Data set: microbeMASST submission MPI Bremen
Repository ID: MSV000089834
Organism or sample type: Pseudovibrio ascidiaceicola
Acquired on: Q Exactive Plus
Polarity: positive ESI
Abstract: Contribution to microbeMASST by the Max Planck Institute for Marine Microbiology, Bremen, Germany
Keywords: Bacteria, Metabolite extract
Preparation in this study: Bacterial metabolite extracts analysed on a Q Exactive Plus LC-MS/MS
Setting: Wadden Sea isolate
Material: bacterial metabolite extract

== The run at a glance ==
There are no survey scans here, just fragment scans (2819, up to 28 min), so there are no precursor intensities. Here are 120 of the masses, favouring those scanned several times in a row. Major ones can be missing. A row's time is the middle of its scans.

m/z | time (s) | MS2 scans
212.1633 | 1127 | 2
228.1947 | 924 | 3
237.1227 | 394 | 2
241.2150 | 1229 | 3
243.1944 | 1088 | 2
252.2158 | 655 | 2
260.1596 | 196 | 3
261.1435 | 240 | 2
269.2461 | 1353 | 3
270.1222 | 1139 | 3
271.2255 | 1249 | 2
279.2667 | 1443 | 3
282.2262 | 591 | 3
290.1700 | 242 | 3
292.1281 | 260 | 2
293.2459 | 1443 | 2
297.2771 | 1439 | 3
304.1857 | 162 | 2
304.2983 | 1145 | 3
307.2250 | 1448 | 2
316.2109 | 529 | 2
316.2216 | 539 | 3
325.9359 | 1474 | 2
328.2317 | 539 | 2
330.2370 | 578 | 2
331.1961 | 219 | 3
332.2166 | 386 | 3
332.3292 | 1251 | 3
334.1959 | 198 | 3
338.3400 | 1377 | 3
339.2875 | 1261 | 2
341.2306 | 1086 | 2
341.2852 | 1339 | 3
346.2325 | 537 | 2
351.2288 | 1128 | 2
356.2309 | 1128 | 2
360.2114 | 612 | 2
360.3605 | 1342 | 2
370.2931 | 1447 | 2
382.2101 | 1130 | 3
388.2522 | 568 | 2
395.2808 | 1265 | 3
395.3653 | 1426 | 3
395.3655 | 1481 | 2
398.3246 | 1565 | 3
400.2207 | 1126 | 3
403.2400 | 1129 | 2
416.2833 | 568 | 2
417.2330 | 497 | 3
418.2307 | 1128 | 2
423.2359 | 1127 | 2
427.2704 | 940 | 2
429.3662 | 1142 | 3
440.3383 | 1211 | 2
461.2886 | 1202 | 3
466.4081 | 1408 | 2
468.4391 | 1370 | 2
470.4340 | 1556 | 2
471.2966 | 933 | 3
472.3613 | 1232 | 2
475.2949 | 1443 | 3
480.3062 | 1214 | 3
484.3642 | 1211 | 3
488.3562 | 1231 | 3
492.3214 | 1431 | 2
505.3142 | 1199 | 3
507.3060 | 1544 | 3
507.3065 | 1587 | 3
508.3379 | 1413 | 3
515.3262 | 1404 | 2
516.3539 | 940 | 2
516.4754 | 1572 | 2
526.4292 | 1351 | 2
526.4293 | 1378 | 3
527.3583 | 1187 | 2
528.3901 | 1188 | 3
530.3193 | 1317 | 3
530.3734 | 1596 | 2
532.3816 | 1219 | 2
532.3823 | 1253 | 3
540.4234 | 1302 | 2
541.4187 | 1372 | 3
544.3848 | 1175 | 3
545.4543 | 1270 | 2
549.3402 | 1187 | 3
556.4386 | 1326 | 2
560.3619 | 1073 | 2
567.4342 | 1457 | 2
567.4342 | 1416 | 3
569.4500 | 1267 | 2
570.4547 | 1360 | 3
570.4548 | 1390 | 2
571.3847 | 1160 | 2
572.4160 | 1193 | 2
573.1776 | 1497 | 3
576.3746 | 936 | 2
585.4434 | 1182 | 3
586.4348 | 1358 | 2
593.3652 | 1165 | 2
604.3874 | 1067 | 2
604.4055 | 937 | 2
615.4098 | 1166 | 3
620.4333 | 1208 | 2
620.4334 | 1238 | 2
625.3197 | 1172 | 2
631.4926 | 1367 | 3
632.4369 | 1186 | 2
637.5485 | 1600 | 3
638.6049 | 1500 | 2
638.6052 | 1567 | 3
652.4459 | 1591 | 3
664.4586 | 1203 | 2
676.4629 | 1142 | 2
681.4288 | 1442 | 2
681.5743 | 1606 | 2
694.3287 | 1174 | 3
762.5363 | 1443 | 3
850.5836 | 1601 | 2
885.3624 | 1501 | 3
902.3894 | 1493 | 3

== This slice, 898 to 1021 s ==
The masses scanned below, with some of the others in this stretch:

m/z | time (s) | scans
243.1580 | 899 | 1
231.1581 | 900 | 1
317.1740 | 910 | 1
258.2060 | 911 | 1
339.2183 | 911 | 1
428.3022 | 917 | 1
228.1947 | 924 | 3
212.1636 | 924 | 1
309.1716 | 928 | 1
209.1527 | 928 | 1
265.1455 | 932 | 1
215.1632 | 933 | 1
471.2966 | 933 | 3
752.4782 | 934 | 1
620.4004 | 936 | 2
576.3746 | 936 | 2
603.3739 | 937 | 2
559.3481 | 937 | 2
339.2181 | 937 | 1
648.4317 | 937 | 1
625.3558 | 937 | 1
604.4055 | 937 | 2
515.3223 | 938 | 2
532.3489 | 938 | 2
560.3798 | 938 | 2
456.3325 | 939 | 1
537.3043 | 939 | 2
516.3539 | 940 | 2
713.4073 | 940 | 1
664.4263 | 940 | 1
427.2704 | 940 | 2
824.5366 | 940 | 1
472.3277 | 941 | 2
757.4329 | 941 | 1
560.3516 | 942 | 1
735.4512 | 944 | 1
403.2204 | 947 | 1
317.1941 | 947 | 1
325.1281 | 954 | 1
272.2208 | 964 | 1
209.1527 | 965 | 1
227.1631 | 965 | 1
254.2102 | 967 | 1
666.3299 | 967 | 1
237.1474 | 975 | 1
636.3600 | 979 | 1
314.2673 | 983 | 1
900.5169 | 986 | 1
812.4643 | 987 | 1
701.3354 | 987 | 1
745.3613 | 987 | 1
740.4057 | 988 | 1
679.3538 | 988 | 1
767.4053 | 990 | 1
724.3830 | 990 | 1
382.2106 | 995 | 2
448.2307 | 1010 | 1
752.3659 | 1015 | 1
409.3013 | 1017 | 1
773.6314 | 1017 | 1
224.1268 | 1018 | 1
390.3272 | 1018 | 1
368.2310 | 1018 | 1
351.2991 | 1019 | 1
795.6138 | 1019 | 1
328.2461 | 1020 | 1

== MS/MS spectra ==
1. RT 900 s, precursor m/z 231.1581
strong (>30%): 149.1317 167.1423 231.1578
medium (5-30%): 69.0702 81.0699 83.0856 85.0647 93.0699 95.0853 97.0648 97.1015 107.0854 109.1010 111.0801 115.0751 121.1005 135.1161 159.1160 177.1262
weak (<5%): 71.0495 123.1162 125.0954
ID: Ion C12H23O4+, likely [M+H]+ of C12H22O4; structure open. Estimated probability 0.97. Likely class: Fatty Acyls.
Peak assignments: 69.0702: C5H9+; 71.0495: C4H7O+; 81.0699: C6H9+; 83.0856: C6H11+; 85.0647: C5H9O+; 93.0699: C7H9+; 95.0853: C7H11+; 97.0648: C6H9O+; 97.1015: C7H13+; 107.0854: C8H11+; 109.1010: C8H13+; 111.0801: C7H11O+; 115.0751: C6H11O2+; 121.1005: C9H13+; 123.1162: C9H15+; 125.0954: C8H13O+; 135.1161: C10H15+; 149.1317: C11H17+; 159.1160: C12H15+; 167.1423: C11H19O+ loss of CH2O2 + H2O; 177.1262: C12H17O+ loss of 3 H2O; 231.1578: C12H23O4+ precursor
Structure candidates for C12H22O4 [M+H]+, most likely first: Dodecanedioic acid, O=C(O)CCCCCCCCCCC(=O)O (39%); none of these (61%)

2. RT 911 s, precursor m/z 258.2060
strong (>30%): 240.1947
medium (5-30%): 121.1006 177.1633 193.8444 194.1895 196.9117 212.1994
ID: Ion C14H28NO3+, likely [M+H]+ of C14H27NO3; structure open. Estimated probability 0.94. Likely class: Fatty Acyls.
Peak assignments: 121.1006: C9H13+; 177.1633: C13H21+; 194.1895: C13H24N+ loss of CH2O2 + H2O; 240.1947: C14H26NO2+ loss of H2O
Structure candidates for C14H27NO3 [M+H]+, most likely first: 14-amino-14-oxotetradecanoic acid, NC(=O)CCCCCCCCCCCCC(=O)O (in silico) (12%); 14-amino-7-oxotetradecanoic acid, NCCCCCCCC(=O)CCCCCC(=O)O (6%); none of these (82%)

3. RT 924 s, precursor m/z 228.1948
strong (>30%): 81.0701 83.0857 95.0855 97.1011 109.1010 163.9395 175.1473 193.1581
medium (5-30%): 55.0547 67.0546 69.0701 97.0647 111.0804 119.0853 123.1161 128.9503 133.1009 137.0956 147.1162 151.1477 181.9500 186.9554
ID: The ion is C13H26NO2+. Estimated probability 1.00. Likely class: Fatty Acyls.
Peak assignments: 55.0547: C4H7+; 67.0546: C5H7+; 69.0701: C5H9+; 81.0701: C6H9+; 83.0857: C6H11+; 95.0855: C7H11+; 97.0647: C6H9O+; 97.1011: C7H13+; 109.1010: C8H13+; 111.0804: C7H11O+; 119.0853: C9H11+; 123.1161: C9H15+; 133.1009: C10H13+; 147.1162: C11H15+; 151.1477: C11H19+ loss of C2H7NO2; 175.1473: C13H19+ loss of 2 H2O + NH3; 193.1581: C13H21O+ loss of H2O + NH3

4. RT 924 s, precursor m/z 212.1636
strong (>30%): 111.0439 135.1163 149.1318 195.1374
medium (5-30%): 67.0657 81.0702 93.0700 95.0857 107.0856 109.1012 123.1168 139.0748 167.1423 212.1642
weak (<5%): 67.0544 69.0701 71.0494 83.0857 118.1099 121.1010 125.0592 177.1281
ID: Ion C12H22NO2+, likely [M+NH4]+ of C12H18O2; structure open. Estimated probability 0.74.
Peak assignments: 69.0701: C5H9+; 81.0702: C6H9+; 93.0700: C7H9+; 95.0857: C7H11+; 107.0856: C8H11+; 109.1012: C8H13+; 111.0439: C6H7O2+; 123.1168: C9H15+ loss of C3H7NO2; 125.0592: C7H9O2+ loss of C5H13N; 135.1163: C10H15+ loss of C2H7NO2; 139.0748: C8H11O2+ loss of C4H11N; 149.1318: C11H17+ loss of CH5NO2; 167.1423: C11H19O+ loss of CH3NO; 195.1374: C12H19O2+ loss of NH3; 212.1642: C12H22NO2+ precursor

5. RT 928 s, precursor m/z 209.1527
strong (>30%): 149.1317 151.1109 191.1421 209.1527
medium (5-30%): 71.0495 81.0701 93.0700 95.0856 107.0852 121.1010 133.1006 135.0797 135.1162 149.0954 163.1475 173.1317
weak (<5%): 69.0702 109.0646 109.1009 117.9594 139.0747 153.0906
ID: The ion is C13H21O2+. Estimated probability 1.00.
Peak assignments: 69.0702: C5H9+; 71.0495: C4H7O+; 81.0701: C6H9+; 93.0700: C7H9+; 95.0856: C7H11+; 107.0852: C8H11+; 109.0646: C7H9O+; 109.1009: C8H13+; 121.1010: C9H13+ loss of C4H8O2; 133.1006: C10H13+ loss of C3H8O2; 135.0797: C9H11O+ loss of C4H10O; 135.1162: C10H15+ loss of C3H6O2; 139.0747: C8H11O2+ loss of C5H10; 149.0954: C10H13O+ loss of C3H8O; 149.1317: C11H17+ loss of C2H4O2; 151.1109: C10H15O+ loss of C3H6O; 153.0906: C9H13O2+ loss of C4H8; 163.1475: C12H19+ loss of CH2O2; 173.1317: C13H17+ loss of 2 H2O; 191.1421: C13H19O+ loss of H2O; 209.1527: C13H21O2+ precursor
Structure candidates for C13H20O2 [M+H]+, most likely first: CC(=O)C=CC12OC1(C)CCCC2(C)C (11%); 3,3,5-trimethyl-4-[(E)-3-oxobut-1-enyl]cyclohexan-1-one, CC(=O)C=CC1C(C)CC(=O)CC1(C)C (3%); none of these (86%)

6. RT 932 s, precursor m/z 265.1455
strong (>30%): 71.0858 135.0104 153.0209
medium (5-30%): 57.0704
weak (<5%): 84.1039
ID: Ion C12H25O4S+, likely [M+H]+ of C12H24O4S; structure open. Estimated probability 0.97.
Peak assignments: 57.0704: C4H9+; 71.0858: C5H11+; 135.0104: C4H7O3S+; 153.0209: C4H9O4S+

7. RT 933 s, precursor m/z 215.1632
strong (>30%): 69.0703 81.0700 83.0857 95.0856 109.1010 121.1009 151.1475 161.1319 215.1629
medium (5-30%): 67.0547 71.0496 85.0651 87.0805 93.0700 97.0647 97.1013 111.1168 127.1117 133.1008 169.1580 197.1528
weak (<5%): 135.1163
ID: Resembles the [M+H-H2O]+ spectrum of Dodecanedioic acid (O=C(O)CCCCCCCCCCC(=O)O, m/z 213.1485); the precursor differs by +H2. That gives C12H23O3+. Suggests two more hydrogens (a reduced form). The formula is firmer than the structure.
Peak assignments: 67.0547: C5H7+; 69.0703: C5H9+; 71.0496: C4H7O+; 81.0700: C6H9+; 83.0857: C6H11+; 85.0651: C5H9O+; 87.0805: C5H11O+; 93.0700: C7H9+; 95.0856: C7H11+; 97.0647: C6H9O+; 97.1013: C7H13+; 109.1010: C8H13+; 111.1168: C8H15+; 121.1009: C9H13+; 127.1117: C8H15O+ loss of C4H8O2; 133.1008: C10H13+; 135.1163: C10H15+; 151.1475: C11H19+ loss of CH2O2 + H2O; 161.1319: C12H17+ loss of 3 H2O; 169.1580: C11H21O+ loss of CH2O2; 215.1629: C12H23O3+ precursor

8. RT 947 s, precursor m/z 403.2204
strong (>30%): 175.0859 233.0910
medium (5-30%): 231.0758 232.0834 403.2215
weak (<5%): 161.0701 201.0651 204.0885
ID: Formula candidates: C22H31N2O5+ 0.71. If right, neutral C22H30N2O5, [M+H]+. If C22H31N2O5+: assigned product ions: 233.0910 C12H13N2O3+, 231.0758 C12H11N2O3+, 175.0859 C10H11N2O+.

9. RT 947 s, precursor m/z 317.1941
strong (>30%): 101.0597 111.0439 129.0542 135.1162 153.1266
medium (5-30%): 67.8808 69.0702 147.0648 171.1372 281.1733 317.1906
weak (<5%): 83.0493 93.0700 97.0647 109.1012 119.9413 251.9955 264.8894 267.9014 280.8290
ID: Ion C16H29O6+, likely [M+H]+ of C16H28O6; structure open. Estimated probability 0.95.
Peak assignments: 69.0702: C5H9+; 83.0493: C5H7O+; 97.0647: C6H9O+; 101.0597: C5H9O2+; 109.1012: C8H13+; 111.0439: C6H7O2+; 129.0542: C6H9O3+; 135.1162: C10H15+; 147.0648: C6H11O4+; 153.1266: C10H17O+; 171.1372: C10H19O2+; 281.1733: C16H25O4+ loss of 2 H2O

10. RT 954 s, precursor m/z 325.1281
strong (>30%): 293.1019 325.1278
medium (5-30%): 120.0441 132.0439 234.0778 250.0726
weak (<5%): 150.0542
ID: Best formula C17H16N4O3 as [M+H]+; not identified further.
Peak assignments: 120.0441: C7H6NO+; 132.0439: C8H6NO+; 150.0542: C8H8NO2+; 250.0726: C15H10N2O2+•; 293.1019: C16H13N4O2+ loss of CH4O; 325.1278: C17H17N4O3+ precursor

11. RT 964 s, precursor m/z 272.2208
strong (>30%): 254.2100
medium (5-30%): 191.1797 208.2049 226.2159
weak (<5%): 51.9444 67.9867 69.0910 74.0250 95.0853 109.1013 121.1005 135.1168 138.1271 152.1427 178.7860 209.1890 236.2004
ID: Ion C15H30NO3+, likely [M+H]+ of C15H29NO3; structure open. Estimated probability 0.95.
Peak assignments: 95.0853: C7H11+; 138.1271: C9H16N+; 152.1427: C10H18N+; 191.1797: C14H23+; 208.2049: C14H26N+ loss of CH2O2 + H2O; 226.2159: C14H28NO+ loss of CH2O2; 236.2004: C15H26NO+ loss of 2 H2O; 254.2100: C15H28NO2+ loss of H2O
Structure candidates for C15H29NO3 [M+H]+, most likely first: 15-amino-15-oxopentadecanoic acid, NC(=O)CCCCCCCCCCCCCC(=O)O (in silico) (16%); none of these (84%)

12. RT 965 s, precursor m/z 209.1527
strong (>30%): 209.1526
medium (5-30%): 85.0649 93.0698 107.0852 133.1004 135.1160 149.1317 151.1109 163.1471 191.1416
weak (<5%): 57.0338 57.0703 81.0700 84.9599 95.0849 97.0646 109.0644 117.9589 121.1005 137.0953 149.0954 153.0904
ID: The ion is C13H21O2+. Estimated probability 1.00.
Peak assignments: 57.0338: C3H5O+; 57.0703: C4H9+; 81.0700: C6H9+; 85.0649: C5H9O+; 93.0698: C7H9+; 95.0849: C7H11+; 97.0646: C6H9O+; 107.0852: C8H11+; 109.0644: C7H9O+; 121.1005: C9H13+ loss of C4H8O2; 133.1004: C10H13+ loss of C3H8O2; 135.1160: C10H15+ loss of C3H6O2; 137.0953: C9H13O+ loss of C4H8O; 149.0954: C10H13O+ loss of C3H8O; 149.1317: C11H17+ loss of C2H4O2; 151.1109: C10H15O+ loss of C3H6O; 153.0904: C9H13O2+ loss of C4H8; 163.1471: C12H19+ loss of CH2O2; 209.1526: C13H21O2+ precursor

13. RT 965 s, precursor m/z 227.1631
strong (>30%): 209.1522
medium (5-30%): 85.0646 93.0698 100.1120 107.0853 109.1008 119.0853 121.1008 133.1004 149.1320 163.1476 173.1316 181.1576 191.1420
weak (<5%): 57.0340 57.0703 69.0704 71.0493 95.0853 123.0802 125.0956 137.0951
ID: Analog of Loliolide (CC1(C)CC(O)CC2(C)OC(=O)C=C12); mass difference +30.0470, +C2H6. So [M+H]+ of C13H22O3. The formula is firmer than the structure.
Peak assignments: 93.0698: C7H9+; 95.0853: C7H11+; 107.0853: C8H11+; 109.1008: C8H13+; 119.0853: C9H11+; 121.1008: C9H13+; 123.0802: C8H11O+; 125.0956: C8H13O+; 133.1004: C10H13+; 137.0951: C9H13O+ loss of C4H10O2; 149.1320: C11H17+ loss of C2H6O3; 163.1476: C12H19+ loss of CH2O2 + H2O; 173.1316: C13H17+ loss of 3 H2O; 181.1576: C12H21O+ loss of CH2O2; 191.1420: C13H19O+ loss of 2 H2O; 209.1522: C13H21O2+ loss of H2O

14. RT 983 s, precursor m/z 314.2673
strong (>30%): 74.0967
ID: The ion is C18H36NO3+. Estimated probability 0.98.
Peak assignments: 74.0967: C4H12N+

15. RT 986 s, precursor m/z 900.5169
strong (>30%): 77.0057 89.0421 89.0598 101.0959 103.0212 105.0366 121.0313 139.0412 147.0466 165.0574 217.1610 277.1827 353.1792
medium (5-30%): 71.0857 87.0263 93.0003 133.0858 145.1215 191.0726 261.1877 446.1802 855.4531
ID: By mass alone: 133.0858 C6H13O3+, 101.0959 C6H13O+, 89.0598 C4H9O2+, 71.0857 C5H11+.

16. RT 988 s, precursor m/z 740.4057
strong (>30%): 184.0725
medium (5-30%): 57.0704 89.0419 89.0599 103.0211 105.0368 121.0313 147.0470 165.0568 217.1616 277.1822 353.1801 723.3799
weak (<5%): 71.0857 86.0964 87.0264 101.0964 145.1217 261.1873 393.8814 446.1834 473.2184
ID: Precursor loses NH3 to 723.3799. By mass alone: 89.0599 C4H9O2+, 57.0704 C4H9+.

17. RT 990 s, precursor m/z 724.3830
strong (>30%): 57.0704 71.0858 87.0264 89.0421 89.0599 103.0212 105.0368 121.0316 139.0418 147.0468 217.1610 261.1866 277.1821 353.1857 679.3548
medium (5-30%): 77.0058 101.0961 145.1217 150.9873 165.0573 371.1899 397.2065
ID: By mass alone: 145.1217 C8H17O2+, 101.0961 C6H13O+, 89.0599 C4H9O2+, 71.0858 C5H11+.

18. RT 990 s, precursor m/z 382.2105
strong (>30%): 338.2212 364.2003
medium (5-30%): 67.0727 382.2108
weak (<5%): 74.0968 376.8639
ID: Ion C22H28N3O3+, likely [M+H]+ of C22H27N3O3; structure open. Estimated probability 0.74.
Peak assignments: 74.0968: C4H12N+; 338.2212: C21H28N3O+ loss of CO2; 364.2003: C22H26N3O2+ loss of H2O; 382.2108: C22H28N3O3+ precursor

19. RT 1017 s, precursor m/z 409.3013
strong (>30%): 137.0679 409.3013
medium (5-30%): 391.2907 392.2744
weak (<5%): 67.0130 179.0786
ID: Ion C21H42N2NaO4+, likely [M+Na]+ of C21H42N2O4; structure open. Estimated probability 0.99.
Peak assignments: 137.0679: C5H10N2NaO+; 391.2907: C21H40N2NaO3+ loss of H2O; 409.3013: C21H42N2NaO4+ precursor

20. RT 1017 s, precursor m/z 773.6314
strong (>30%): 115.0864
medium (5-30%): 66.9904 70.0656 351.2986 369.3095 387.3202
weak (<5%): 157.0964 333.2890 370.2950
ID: Ion C42H85N4O8+, likely [2M+H]+ of C21H42N2O4; structure open. Another ion of the same compound would help confirm this. Estimated probability 0.76.
Peak assignments: 70.0656: C4H8N+; 115.0864: C5H11N2O+; 351.2986: C21H39N2O2+; 369.3095: C21H41N2O3+; 387.3202: C21H43N2O4+

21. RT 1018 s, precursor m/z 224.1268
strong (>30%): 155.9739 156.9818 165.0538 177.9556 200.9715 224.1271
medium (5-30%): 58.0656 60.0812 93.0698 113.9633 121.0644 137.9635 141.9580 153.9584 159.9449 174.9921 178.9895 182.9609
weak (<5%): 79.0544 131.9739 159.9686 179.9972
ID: Tentative composition C12H18NO3+. The call may need more than this one scan. Some main peaks are unassigned, so the spectrum may be mixed.

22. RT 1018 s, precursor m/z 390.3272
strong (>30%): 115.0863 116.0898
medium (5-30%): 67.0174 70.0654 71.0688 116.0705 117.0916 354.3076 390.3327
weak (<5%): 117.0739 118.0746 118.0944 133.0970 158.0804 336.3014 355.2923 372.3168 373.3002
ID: Precursor loses 2 H2O to 354.3076. By mass alone: 116.0705 C5H10NO2+, 115.0863 C5H11N2O+, 70.0654 C4H8N+, 67.0174 C4H3O+.

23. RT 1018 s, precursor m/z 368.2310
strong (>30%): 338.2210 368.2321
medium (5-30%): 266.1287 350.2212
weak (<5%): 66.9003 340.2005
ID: Formula C22H29N3O2 ([M+H]+), rings plus double bonds: 10. No structure assigned.
Peak assignments: 266.1287: C16H16N3O+; 338.2210: C21H28N3O+ loss of CH2O; 350.2212: C22H28N3O+ loss of H2O; 368.2321: C22H30N3O2+ precursor

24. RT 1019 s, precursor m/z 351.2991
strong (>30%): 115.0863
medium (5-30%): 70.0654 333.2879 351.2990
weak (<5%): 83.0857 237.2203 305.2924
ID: Comes out with scan 20, and the two masses fit one molecule, C21H42N2O4, as [2M+H]+ there and [M+H-2H2O]+ here. So this ion is probably C21H39N2O2+.
Peak assignments: 70.0654: C4H8N+; 115.0863: C5H11N2O+; 351.2990: C21H39N2O2+ precursor

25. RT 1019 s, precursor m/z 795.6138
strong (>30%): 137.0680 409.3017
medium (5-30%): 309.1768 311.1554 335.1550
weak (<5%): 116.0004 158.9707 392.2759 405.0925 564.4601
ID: Elutes with scan 19, and the two masses fit one molecule, C21H42N2O4, as [M+Na]+ there and [2M+Na]+ here. So this ion is probably C42H84N4NaO8+.
Peak assignments: 137.0680: C5H10N2NaO+; 311.1554: C10H23N4O7+; 335.1550: C12H23N4O7+

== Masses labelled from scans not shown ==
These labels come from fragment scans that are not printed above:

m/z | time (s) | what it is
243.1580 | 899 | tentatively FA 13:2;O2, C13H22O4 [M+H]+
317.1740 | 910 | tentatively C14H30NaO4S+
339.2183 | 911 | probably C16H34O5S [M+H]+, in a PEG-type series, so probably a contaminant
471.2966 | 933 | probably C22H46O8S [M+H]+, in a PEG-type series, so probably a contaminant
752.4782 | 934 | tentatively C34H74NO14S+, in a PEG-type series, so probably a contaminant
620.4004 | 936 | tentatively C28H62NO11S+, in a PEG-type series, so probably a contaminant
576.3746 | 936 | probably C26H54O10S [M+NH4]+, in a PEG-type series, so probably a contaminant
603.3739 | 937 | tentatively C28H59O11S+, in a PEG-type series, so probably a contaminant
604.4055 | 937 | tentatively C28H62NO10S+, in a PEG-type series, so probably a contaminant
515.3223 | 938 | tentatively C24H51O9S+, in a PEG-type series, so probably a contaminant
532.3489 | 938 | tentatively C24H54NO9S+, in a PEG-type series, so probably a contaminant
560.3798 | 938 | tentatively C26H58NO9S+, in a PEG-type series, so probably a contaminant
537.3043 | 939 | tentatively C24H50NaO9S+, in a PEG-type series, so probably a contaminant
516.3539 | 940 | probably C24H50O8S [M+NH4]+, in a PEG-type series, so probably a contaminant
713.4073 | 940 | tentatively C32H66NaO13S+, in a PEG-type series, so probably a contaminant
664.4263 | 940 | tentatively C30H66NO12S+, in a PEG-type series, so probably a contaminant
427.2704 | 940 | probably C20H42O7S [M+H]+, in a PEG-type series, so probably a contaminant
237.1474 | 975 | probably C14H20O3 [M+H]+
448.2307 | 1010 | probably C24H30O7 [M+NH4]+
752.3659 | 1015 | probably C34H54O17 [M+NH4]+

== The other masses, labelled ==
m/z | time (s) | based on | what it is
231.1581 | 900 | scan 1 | probably C12H22O4 [M+H]+
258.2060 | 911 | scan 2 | probably C14H27NO3 [M+H]+
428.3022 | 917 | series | likely an ethoxylated polymer, in a series 44.026 Da apart in neutral mass
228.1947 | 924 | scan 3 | C13H26NO2+
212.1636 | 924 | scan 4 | probably C12H18O2 [M+NH4]+
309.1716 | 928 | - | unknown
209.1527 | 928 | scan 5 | C13H21O2+
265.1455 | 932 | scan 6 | probably C12H24O4S [M+H]+
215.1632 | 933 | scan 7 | C12H23O3+
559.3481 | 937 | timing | probably [M+H]+ of the molecule that gives 576.3746 (C26H54O10S), in a PEG-type series, so probably a contaminant
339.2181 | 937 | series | likely an ethoxylated polymer, in a series 44.026 Da apart in neutral mass
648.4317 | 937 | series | likely an ethoxylated polymer, in a series 44.026 Da apart in neutral mass
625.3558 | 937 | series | likely an ethoxylated polymer, in a series 44.026 Da apart in neutral mass
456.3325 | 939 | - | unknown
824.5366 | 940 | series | likely an ethoxylated polymer, in a series 44.026 Da apart in neutral mass
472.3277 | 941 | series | likely an ethoxylated polymer, in a series 44.026 Da apart in neutral mass
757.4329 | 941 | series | likely an ethoxylated polymer, in a series 44.026 Da apart in neutral mass
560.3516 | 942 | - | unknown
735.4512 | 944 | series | likely an ethoxylated polymer, in a series 44.026 Da apart in neutral mass
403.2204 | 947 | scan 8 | unknown
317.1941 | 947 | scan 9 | probably C16H28O6 [M+H]+
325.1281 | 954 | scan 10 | probably C17H16N4O3 [M+H]+
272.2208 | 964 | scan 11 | probably C15H29NO3 [M+H]+
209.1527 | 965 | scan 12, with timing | probably [M+H-H2O]+ of the molecule that gives 227.1631 (C13H22O3)
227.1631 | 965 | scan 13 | probably C13H22O3 [M+H]+
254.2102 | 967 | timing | probably [M+H-H2O]+ of the molecule that gives 272.2208 (C15H29NO3)
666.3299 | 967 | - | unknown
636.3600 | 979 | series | likely an ethoxylated polymer, in a series 44.026 Da apart in neutral mass
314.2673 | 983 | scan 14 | C18H36NO3+
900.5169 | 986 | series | likely an ethoxylated polymer, in a series 44.026 Da apart in neutral mass
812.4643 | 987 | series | likely an ethoxylated polymer, in a series 44.026 Da apart in neutral mass
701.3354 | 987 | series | likely an ethoxylated polymer, in a series 44.026 Da apart in neutral mass
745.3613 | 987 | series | likely an ethoxylated polymer, in a series 44.026 Da apart in neutral mass
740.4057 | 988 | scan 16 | unknown
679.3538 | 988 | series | likely an ethoxylated polymer, in a series 44.026 Da apart in neutral mass
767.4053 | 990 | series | likely an ethoxylated polymer, in a series 44.026 Da apart in neutral mass
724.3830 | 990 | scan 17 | unknown
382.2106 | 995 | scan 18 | probably C22H27N3O3 [M+H]+
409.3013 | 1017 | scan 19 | probably C21H42N2O4 [M+Na]+
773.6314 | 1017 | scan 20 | probably C21H42N2O4 [2M+H]+
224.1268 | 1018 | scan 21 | tentatively C12H18NO3+ (the spectrum may be mixed)
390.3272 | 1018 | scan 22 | unknown
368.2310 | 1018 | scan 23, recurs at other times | probably C22H29N3O2 [M+H]+ (perhaps background, or a peak's tail)
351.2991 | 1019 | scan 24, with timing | probably [M+H-2H2O]+ of the molecule that gives 773.6314 (C21H42N2O4)
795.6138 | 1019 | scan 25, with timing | probably [2M+Na]+ of the molecule that gives 409.3013 (C21H42N2O4)
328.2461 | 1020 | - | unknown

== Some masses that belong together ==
- At 936 s, 2 masses probably come from one molecule, C26H54O10S, in a PEG-type series, so probably a contaminant: 576.3746 [M+NH4]+ and 559.3481 [M+H]+.
- At 964 s, 2 masses probably come from one molecule, C15H29NO3: 272.2208 [M+H]+ and 254.2102 [M+H-H2O]+.
- At 965 s, 2 masses probably come from one molecule, C13H22O3: 227.1631 [M+H]+ and 209.1527 [M+H-H2O]+.
- At 1017 s, 2 masses probably come from one molecule, C21H42N2O4: 409.3013 [M+Na]+ and 795.6138 [2M+Na]+.
- At 1017 s, 2 masses probably come from one molecule, C21H42N2O4: 773.6314 [2M+H]+ and 351.2991 [M+H-2H2O]+.